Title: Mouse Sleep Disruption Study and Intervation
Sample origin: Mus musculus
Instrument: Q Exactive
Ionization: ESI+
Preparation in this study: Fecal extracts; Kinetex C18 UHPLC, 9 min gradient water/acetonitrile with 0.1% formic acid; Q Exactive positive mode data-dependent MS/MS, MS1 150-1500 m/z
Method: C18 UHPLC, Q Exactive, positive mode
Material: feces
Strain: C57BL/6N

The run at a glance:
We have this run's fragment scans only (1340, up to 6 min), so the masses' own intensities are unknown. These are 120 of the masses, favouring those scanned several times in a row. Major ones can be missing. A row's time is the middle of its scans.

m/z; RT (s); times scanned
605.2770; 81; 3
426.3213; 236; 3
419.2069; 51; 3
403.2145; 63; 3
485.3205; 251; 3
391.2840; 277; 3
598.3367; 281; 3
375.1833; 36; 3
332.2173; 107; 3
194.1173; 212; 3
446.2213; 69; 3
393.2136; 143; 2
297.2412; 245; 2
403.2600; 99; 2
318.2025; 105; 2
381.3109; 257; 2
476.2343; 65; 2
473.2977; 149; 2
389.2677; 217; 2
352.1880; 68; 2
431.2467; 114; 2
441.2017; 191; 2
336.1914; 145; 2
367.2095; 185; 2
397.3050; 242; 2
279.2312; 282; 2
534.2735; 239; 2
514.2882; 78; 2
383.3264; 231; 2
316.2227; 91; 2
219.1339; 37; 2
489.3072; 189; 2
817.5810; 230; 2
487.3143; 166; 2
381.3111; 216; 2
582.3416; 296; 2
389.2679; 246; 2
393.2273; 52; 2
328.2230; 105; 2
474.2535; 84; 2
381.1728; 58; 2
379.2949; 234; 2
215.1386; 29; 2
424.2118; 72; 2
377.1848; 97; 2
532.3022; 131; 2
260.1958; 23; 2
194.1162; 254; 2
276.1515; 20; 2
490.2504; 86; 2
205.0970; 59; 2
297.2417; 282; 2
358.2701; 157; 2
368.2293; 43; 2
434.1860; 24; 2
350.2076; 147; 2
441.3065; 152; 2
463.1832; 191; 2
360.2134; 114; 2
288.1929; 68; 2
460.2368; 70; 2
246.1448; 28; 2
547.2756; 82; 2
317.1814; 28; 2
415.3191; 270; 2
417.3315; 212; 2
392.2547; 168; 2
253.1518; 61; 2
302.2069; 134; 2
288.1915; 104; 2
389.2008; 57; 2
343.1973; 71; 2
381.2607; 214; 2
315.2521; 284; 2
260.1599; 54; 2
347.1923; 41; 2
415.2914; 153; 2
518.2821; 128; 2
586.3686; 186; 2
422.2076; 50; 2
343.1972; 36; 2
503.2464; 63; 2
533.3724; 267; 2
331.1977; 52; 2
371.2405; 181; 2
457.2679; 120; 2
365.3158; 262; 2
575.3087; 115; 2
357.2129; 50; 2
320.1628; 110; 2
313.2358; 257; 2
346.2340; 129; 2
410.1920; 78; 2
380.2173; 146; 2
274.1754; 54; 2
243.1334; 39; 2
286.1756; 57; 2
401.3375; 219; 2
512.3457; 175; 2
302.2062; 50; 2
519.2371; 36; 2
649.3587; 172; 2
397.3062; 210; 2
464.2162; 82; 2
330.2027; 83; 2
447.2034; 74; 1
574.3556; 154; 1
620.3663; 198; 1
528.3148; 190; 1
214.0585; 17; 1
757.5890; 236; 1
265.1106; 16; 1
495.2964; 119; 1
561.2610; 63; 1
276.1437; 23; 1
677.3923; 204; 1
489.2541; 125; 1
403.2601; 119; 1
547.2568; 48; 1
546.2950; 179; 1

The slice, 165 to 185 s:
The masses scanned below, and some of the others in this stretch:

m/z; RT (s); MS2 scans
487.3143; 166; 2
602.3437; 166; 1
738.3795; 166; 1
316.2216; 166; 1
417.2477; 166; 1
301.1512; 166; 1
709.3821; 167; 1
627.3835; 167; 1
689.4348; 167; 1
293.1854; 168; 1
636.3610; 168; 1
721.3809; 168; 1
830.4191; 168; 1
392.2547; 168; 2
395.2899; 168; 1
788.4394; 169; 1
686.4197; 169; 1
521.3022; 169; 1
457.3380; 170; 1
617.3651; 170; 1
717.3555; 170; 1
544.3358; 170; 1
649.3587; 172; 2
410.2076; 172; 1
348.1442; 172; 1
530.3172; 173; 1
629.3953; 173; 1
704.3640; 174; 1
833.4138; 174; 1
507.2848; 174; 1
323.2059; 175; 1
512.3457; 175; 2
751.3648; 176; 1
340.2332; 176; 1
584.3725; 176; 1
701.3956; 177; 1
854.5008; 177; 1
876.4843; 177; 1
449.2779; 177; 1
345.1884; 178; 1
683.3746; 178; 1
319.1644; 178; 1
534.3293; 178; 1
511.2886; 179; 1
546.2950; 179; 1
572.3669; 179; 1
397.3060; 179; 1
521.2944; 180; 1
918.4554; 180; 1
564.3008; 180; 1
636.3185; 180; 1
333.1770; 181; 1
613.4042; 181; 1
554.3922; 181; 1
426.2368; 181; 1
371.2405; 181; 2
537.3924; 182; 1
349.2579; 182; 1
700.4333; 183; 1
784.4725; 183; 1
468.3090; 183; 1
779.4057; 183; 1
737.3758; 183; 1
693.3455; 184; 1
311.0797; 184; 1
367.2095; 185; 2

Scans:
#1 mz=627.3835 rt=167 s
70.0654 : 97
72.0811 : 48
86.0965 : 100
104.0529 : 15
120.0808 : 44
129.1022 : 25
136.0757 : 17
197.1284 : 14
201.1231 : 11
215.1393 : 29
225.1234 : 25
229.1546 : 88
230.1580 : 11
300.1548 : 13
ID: By mass alone: 86.0965 C5H12N+, 72.0811 C4H10N+, 70.0654 C4H8N+. Formula: undetermined. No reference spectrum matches.

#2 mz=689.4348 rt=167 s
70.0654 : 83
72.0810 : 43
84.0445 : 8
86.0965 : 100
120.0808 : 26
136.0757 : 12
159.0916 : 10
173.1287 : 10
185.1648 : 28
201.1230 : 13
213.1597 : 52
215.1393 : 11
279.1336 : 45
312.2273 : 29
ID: By mass alone: 159.0916 C10H11N2+, 86.0965 C5H12N+, 84.0445 C4H6NO+, 72.0810 C4H10N+, 70.0654 C4H8N+. Formula: undetermined. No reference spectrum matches.

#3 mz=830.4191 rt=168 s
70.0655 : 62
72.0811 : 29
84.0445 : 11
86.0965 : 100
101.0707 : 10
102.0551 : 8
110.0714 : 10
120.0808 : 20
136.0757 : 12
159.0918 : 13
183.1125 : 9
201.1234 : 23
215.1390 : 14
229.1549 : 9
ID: By mass alone: 159.0918 C10H11N2+, 102.0551 C4H8NO2+, 101.0707 C4H9N2O+, 86.0965 C5H12N+, 84.0445 C4H6NO+, 72.0811 C4H10N+, 70.0655 C4H8N+. Formula: undetermined. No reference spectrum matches.

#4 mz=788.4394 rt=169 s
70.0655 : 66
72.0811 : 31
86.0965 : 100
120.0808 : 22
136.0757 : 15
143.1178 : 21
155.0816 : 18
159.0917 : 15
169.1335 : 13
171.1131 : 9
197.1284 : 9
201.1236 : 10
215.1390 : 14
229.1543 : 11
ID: By mass alone: 169.1335 C9H17N2O+, 159.0917 C10H11N2+, 155.0816 C7H11N2O2+, 86.0965 C5H12N+, 72.0811 C4H10N+, 70.0655 C4H8N+. Formula: undetermined. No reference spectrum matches.

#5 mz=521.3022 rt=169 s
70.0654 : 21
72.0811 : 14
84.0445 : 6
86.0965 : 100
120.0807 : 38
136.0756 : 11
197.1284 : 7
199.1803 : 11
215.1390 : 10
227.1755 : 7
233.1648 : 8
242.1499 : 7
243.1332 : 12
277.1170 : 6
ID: By mass alone: 86.0965 C5H12N+, 84.0445 C4H6NO+, 72.0811 C4H10N+, 70.0654 C4H8N+. Candidate ion formulas, none certain: C28H45N2O5S+, score 0.12. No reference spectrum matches.

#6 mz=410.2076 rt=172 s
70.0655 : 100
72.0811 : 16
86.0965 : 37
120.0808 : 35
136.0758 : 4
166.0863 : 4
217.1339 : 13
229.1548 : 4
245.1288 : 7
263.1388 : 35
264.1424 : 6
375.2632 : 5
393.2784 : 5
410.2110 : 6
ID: By mass alone: 86.0965 C5H12N+, 72.0811 C4H10N+, 70.0655 C4H8N+. Candidate ion formulas, none certain: C23H28N3O4+, score 0.38. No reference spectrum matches.

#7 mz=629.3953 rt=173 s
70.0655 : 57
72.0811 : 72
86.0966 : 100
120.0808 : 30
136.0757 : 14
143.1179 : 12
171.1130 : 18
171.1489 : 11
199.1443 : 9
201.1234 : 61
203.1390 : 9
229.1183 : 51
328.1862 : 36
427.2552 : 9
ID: By mass alone: 143.1179 C7H15N2O+, 86.0966 C5H12N+, 72.0811 C4H10N+, 70.0655 C4H8N+. Formula: undetermined. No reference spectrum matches.

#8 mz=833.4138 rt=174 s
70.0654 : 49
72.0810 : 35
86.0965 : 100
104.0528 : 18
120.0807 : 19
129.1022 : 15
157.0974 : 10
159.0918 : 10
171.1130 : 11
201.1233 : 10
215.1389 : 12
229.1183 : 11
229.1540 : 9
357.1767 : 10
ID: By mass alone: 159.0918 C10H11N2+, 86.0965 C5H12N+, 72.0810 C4H10N+, 70.0654 C4H8N+. Formula: undetermined. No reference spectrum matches.

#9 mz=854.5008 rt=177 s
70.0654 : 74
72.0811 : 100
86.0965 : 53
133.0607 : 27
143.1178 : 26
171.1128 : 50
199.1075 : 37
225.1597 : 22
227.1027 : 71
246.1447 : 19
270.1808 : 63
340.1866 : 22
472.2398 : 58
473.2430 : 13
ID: C39H68N9O12+; most likely C39H67N9O12 as [M+H]+. No structure assigned.
Annotated peaks:
- m/z 70.0654 C4H8N+
- m/z 72.0811 C4H10N+
- m/z 86.0965 C5H12N+
- m/z 133.0607 C4H9N2O3+
- m/z 143.1178 C7H15N2O+
- m/z 171.1128 C8H15N2O2+
- m/z 199.1075 C9H15N2O3+
- m/z 225.1597 C12H21N2O2+
- m/z 246.1447 C10H20N3O4+
- m/z 270.1808 C13H24N3O3+

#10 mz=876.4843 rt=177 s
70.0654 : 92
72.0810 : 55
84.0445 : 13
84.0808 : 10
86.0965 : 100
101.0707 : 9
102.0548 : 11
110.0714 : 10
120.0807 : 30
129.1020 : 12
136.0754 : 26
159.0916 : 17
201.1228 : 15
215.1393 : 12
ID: Appears at about the same time as scan 9, and together they fit one molecule, C39H67N9O12, as [M+H]+ there and [M+Na]+ here. The ion is then C39H67N9NaO12+.
Annotated peaks:
- m/z 70.0654 C4H8N+
- m/z 72.0810 C4H10N+
- m/z 84.0445 C4H6NO+
- m/z 84.0808 C5H10N+
- m/z 86.0965 C5H12N+
- m/z 101.0707 C4H9N2O+
- m/z 102.0548 C4H8NO2+
- m/z 110.0714 C5H8N3+
- m/z 159.0916 C10H11N2+
- m/z 201.1228 C9H17N2O3+
- m/z 215.1393 C10H19N2O3+

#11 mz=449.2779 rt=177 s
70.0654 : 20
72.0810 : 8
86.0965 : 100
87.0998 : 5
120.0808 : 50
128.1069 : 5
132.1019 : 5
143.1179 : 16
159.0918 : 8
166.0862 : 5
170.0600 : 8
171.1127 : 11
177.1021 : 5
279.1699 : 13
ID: C23H37N4O5+; most likely C23H36N4O5 as [M+H]+. No structure assigned. Likely class: Polypeptides.
Annotated peaks:
- m/z 70.0654 C4H8N+
- m/z 72.0810 C4H10N+
- m/z 86.0965 C5H12N+
- m/z 128.1069 C7H14NO+
- m/z 132.1019 C6H14NO2+
- m/z 143.1179 C7H15N2O+
- m/z 159.0918 C10H11N2+
- m/z 166.0862 C9H12NO2+
- m/z 170.0600 C11H8NO+
- m/z 171.1127 C8H15N2O2+
- m/z 177.1021 C10H13N2O+
- m/z 279.1699 C15H23N2O3+ (loss of C8H14N2O2)

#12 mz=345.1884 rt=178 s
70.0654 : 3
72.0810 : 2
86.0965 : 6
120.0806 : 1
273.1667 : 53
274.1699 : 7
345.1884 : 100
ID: By mass alone: 86.0965 C5H12N+, 70.0654 C4H8N+. Formula: undetermined. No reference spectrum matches.

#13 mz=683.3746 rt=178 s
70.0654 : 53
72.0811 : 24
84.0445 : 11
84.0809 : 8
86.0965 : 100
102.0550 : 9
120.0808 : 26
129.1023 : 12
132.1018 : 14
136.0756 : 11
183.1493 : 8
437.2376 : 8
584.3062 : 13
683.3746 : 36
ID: By mass alone: 102.0550 C4H8NO2+, 86.0965 C5H12N+, 84.0809 C5H10N+, 84.0445 C4H6NO+, 72.0811 C4H10N+, 70.0654 C4H8N+. Candidate ion formulas, none certain: C34H55N2O12+, score 0.14. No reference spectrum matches.

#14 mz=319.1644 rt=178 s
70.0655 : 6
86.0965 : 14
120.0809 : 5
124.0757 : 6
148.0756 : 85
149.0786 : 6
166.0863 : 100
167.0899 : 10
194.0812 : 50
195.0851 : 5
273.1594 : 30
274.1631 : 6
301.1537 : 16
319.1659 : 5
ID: C17H23N2O4+; most likely C17H22N2O4 as [M+H]+. No structure assigned.
Annotated peaks:
- m/z 70.0655 C4H8N+
- m/z 86.0965 C5H12N+
- m/z 124.0757 C7H10NO+ (loss of C10H13NO3)
- m/z 148.0756 C9H10NO+ (loss of C8H13NO3)
- m/z 166.0863 C9H12NO2+ (loss of C8H11NO2)
- m/z 194.0812 C10H12NO3+ (loss of C7H11NO)
- m/z 273.1594 C16H21N2O2+ (loss of CH2O2)
- m/z 301.1537 C17H21N2O3+ (loss of H2O)
- m/z 319.1659 precursor

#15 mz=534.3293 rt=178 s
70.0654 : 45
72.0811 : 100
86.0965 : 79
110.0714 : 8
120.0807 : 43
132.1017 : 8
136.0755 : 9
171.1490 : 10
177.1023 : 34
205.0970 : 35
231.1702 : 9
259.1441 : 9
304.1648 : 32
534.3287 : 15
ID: By mass alone: 86.0965 C5H12N+, 72.0811 C4H10N+, 70.0654 C4H8N+. Formula: undetermined. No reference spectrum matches.

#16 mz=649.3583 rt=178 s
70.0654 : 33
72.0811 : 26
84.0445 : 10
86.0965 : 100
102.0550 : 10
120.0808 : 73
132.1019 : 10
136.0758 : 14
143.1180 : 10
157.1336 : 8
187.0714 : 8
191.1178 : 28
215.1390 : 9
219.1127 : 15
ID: Ion formula probably C31H49N6O9+. This scan alone may not settle the call.
Annotated peaks:
- m/z 70.0654 C4H8N+
- m/z 72.0811 C4H10N+
- m/z 84.0445 C4H6NO+
- m/z 86.0965 C5H12N+
- m/z 102.0550 C4H8NO2+
- m/z 132.1019 C6H14NO2+
- m/z 143.1180 C7H15N2O+
- m/z 157.1336 C8H17N2O+
- m/z 187.0714 C7H11N2O4+
- m/z 191.1178 C11H15N2O+
- m/z 215.1390 C10H19N2O3+
- m/z 219.1127 C12H15N2O2+

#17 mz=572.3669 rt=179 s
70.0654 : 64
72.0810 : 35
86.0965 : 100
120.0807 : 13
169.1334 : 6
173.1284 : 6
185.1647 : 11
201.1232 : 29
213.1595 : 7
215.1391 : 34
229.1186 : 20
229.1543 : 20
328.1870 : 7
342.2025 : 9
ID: By mass alone: 86.0965 C5H12N+, 72.0810 C4H10N+, 70.0654 C4H8N+. Formula: undetermined. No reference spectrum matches.

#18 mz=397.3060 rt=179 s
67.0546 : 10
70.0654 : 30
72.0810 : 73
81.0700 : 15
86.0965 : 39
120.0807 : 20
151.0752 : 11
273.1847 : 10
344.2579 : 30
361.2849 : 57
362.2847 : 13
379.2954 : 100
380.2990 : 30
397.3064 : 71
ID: C22H41N2O4+; most likely C22H40N2O4 as [M+H]+. No structure assigned.
Annotated peaks:
- m/z 67.0546 C5H7+
- m/z 70.0654 C4H8N+
- m/z 72.0810 C4H10N+
- m/z 81.0700 C6H9+
- m/z 86.0965 C5H12N+
- m/z 151.0752 C9H11O2+
- m/z 344.2579 C22H34NO2+ (loss of 2 H2O + NH3)
- m/z 361.2849 C22H37N2O2+ (loss of 2 H2O)
- m/z 379.2954 C22H39N2O3+ (loss of H2O)
- m/z 397.3064 precursor

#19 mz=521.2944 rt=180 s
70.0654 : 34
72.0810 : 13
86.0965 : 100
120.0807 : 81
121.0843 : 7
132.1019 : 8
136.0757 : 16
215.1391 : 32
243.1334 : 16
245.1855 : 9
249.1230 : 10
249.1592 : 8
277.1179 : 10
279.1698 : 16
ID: Ion formula C26H41N4O7+; adduct and structure open.
Annotated peaks:
- m/z 70.0654 C4H8N+
- m/z 72.0810 C4H10N+
- m/z 86.0965 C5H12N+
- m/z 132.1019 C6H14NO2+
- m/z 215.1391 C10H19N2O3+
- m/z 243.1334 C11H19N2O4+
- m/z 245.1855 C12H25N2O3+
- m/z 249.1230 C13H17N2O3+
- m/z 249.1592 C14H21N2O2+
- m/z 277.1179 C14H17N2O4+
- m/z 279.1698 C15H23N2O3+

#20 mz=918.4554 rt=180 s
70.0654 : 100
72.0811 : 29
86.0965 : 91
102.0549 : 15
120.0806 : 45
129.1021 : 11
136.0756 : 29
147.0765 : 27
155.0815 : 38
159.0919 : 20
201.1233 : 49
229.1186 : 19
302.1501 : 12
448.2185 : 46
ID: By mass alone: 159.0919 C10H11N2+, 155.0815 C7H11N2O2+, 147.0765 C5H11N2O3+, 102.0549 C4H8NO2+, 86.0965 C5H12N+, 72.0811 C4H10N+, 70.0654 C4H8N+. Formula: undetermined. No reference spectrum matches.

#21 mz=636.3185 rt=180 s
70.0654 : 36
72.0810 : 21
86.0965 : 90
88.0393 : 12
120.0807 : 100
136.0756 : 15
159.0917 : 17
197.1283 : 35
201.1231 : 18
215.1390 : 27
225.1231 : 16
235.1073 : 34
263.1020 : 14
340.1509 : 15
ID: By mass alone: 159.0917 C10H11N2+, 88.0393 C3H6NO2+, 86.0965 C5H12N+, 72.0810 C4H10N+, 70.0654 C4H8N+. Formula: undetermined. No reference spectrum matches.

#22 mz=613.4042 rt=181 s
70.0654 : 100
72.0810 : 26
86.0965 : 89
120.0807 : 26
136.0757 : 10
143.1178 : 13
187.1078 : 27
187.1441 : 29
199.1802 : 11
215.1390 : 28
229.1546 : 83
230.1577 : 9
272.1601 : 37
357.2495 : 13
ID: By mass alone: 143.1178 C7H15N2O+, 86.0965 C5H12N+, 72.0810 C4H10N+, 70.0654 C4H8N+. Candidate ion formulas, none certain: C32H57N2O9+, score 0.34. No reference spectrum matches.

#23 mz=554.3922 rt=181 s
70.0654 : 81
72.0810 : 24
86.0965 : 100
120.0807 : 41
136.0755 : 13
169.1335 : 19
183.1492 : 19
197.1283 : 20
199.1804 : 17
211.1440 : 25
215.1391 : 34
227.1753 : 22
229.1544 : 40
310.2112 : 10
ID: C28H52N5O6+; most likely C28H51N5O6 as [M+H]+. No structure assigned. Likely class: Polypeptides.
Annotated peaks:
- m/z 70.0654 C4H8N+
- m/z 72.0810 C4H10N+
- m/z 86.0965 C5H12N+
- m/z 169.1335 C9H17N2O+
- m/z 183.1492 C10H19N2O+
- m/z 197.1283 C10H17N2O2+
- m/z 199.1804 C11H23N2O+
- m/z 211.1440 C11H19N2O2+
- m/z 215.1391 C10H19N2O3+
- m/z 227.1753 C12H23N2O2+
- m/z 229.1544 C11H21N2O3+
- m/z 310.2112 C16H28N3O3+

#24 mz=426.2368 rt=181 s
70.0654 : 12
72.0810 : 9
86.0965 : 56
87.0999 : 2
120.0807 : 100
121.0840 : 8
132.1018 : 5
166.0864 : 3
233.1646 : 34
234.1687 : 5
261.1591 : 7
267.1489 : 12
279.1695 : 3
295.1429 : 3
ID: C24H32N3O4+; most likely C24H31N3O4 as [M+H]+. No structure assigned. Likely class: Polypeptides.
Candidates for C24H31N3O4 [M+H]+, with the chance of each:
- Phe-Leu-Phe, CC(C)CC(NC(=O)C(N)Cc1ccccc1)C(=O)NC(Cc1ccccc1)C(=O)O 25%
- Leu-Phe-Phe, CC(C)CC(N)C(=O)NC(Cc1ccccc1)C(=O)NC(Cc1ccccc1)C(=O)O 14%
- Phe-Phe-Leu, CC(C)CC(NC(=O)C(Cc1ccccc1)NC(=O)C(N)Cc1ccccc1)C(=O)O 4%
- Phe-Ile-Phe, CCC(C)C(NC(=O)C(N)Cc1ccccc1)C(=O)NC(Cc1ccccc1)C(=O)O 3%
- other 54%
Annotated peaks:
- m/z 70.0654 C4H8N+
- m/z 72.0810 C4H10N+
- m/z 86.0965 C5H12N+
- m/z 132.1018 C6H14NO2+
- m/z 233.1646 C14H21N2O+ (loss of C10H11NO3)
- m/z 261.1591 C15H21N2O2+ (loss of C9H11NO2)
- m/z 267.1489 C17H19N2O+ (loss of C7H13NO3)

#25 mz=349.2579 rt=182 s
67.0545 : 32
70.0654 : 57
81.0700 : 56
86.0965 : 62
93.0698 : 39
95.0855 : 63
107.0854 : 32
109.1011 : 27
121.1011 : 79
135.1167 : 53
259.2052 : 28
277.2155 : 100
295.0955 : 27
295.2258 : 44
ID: Precursor loses 3 H2O to 295.2258. By mass alone: 135.1167 C10H15+, 121.1011 C9H13+, 109.1011 C8H13+, 107.0854 C8H11+, 95.0855 C7H11+, 93.0698 C7H9+, 86.0965 C5H12N+, 81.0700 C6H9+, 70.0654 C4H8N+, 67.0545 C5H7+. Formula: undetermined. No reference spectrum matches.

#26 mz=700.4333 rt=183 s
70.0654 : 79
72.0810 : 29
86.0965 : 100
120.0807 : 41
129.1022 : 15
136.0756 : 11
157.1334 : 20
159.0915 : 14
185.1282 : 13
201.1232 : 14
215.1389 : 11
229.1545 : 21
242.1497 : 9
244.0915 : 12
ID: By mass alone: 159.0915 C10H11N2+, 86.0965 C5H12N+, 72.0810 C4H10N+, 70.0654 C4H8N+. Formula: undetermined. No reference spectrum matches.

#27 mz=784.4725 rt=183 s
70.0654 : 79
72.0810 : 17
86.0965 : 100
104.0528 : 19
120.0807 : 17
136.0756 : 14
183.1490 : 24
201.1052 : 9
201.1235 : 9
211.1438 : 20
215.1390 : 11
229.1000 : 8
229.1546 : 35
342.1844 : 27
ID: By mass alone: 86.0965 C5H12N+, 72.0810 C4H10N+, 70.0654 C4H8N+. Formula: undetermined. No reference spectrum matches.

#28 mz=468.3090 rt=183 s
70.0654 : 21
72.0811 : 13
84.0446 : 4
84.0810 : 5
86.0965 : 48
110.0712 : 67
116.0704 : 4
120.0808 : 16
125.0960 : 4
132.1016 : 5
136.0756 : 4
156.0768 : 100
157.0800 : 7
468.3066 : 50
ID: Ion formula probably C24H42N3O6+. This scan alone may not settle the call.
Annotated peaks:
- m/z 70.0654 C4H8N+
- m/z 72.0811 C4H10N+
- m/z 84.0446 C4H6NO+
- m/z 84.0810 C5H10N+
- m/z 86.0965 C5H12N+
- m/z 110.0712 C5H8N3+
- m/z 116.0704 C5H10NO2+
- m/z 132.1016 C6H14NO2+
- m/z 156.0768 C6H10N3O2+
- m/z 468.3066 precursor

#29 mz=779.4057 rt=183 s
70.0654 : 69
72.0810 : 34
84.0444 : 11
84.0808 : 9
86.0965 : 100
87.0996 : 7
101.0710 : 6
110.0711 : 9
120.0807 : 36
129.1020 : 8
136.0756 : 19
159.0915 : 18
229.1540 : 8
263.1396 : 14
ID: By mass alone: 159.0915 C10H11N2+, 110.0711 C5H8N3+, 101.0710 C4H9N2O+, 86.0965 C5H12N+, 84.0808 C5H10N+, 84.0444 C4H6NO+, 72.0810 C4H10N+, 70.0654 C4H8N+. Formula: undetermined. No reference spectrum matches.

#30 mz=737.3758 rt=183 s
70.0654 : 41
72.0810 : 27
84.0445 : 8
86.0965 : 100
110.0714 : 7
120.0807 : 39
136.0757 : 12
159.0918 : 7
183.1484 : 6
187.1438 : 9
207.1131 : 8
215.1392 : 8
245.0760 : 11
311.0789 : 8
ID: By mass alone: 159.0918 C10H11N2+, 86.0965 C5H12N+, 84.0445 C4H6NO+, 72.0810 C4H10N+, 70.0654 C4H8N+. Formula: undetermined. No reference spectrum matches.

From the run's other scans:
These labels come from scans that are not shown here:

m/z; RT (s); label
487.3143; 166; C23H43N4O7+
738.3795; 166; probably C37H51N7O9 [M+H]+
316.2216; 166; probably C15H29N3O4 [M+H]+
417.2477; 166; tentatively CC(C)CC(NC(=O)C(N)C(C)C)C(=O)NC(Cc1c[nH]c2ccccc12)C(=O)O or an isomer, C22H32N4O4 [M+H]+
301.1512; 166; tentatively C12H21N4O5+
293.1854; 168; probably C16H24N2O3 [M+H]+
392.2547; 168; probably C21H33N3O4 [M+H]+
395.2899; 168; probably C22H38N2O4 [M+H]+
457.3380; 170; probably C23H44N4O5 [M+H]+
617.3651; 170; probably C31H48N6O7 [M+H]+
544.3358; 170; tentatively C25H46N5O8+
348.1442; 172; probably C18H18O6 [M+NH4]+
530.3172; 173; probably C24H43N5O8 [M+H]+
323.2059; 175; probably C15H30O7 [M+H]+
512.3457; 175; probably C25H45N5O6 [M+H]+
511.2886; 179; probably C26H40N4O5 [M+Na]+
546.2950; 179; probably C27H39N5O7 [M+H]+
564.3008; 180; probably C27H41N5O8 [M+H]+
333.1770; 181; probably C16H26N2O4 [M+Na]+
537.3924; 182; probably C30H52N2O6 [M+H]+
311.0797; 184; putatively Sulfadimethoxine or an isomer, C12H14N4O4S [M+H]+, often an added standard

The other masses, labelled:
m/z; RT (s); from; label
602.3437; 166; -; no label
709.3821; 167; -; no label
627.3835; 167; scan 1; no label
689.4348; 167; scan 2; no label
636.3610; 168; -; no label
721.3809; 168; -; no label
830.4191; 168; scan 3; no label
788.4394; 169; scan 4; no label
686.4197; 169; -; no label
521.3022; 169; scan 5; no label
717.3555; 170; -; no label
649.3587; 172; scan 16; tentatively C31H49N6O9+
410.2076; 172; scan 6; no label
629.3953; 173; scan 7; no label
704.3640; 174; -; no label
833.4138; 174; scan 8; no label
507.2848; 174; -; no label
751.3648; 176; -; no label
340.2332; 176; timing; probably [M+NH4]+ of the molecule that gives 323.2059 (C15H30O7)
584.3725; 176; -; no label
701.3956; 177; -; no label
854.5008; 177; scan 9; probably C39H67N9O12 [M+H]+
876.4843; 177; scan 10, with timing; probably [M+Na]+ of the molecule that gives 854.5008 (C39H67N9O12)
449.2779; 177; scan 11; probably C23H36N4O5 [M+H]+
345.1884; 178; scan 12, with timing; probably [M+Na]+ of the molecule that gives 323.2059 (C15H30O7)
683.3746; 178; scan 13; no label
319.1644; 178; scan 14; probably C17H22N2O4 [M+H]+
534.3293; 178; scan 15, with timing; probably [M+Na]+ of the molecule that gives 512.3457 (C25H45N5O6)
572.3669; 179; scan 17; no label
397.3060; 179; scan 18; probably C22H40N2O4 [M+H]+
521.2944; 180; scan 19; C26H41N4O7+
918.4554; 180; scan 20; no label
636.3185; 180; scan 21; no label
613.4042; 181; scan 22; no label
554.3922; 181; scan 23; probably C28H51N5O6 [M+H]+
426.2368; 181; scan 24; probably C24H31N3O4 [M+H]+
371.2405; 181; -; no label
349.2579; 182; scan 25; no label
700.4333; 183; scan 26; no label
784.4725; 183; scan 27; no label
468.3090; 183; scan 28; tentatively C24H42N3O6+
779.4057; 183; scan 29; no label
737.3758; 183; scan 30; no label
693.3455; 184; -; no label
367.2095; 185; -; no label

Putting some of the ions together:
- At 175 s, 3 masses probably come from one molecule, C15H30O7: 323.2059 [M+H]+, 345.1884 [M+Na]+ and 340.2332 [M+NH4]+.
- At 175 s, 2 masses probably come from one molecule, C25H45N5O6: 512.3457 [M+H]+ and 534.3293 [M+Na]+.
- At 177 s, 2 masses probably come from one molecule, C39H67N9O12: 854.5008 [M+H]+ and 876.4843 [M+Na]+.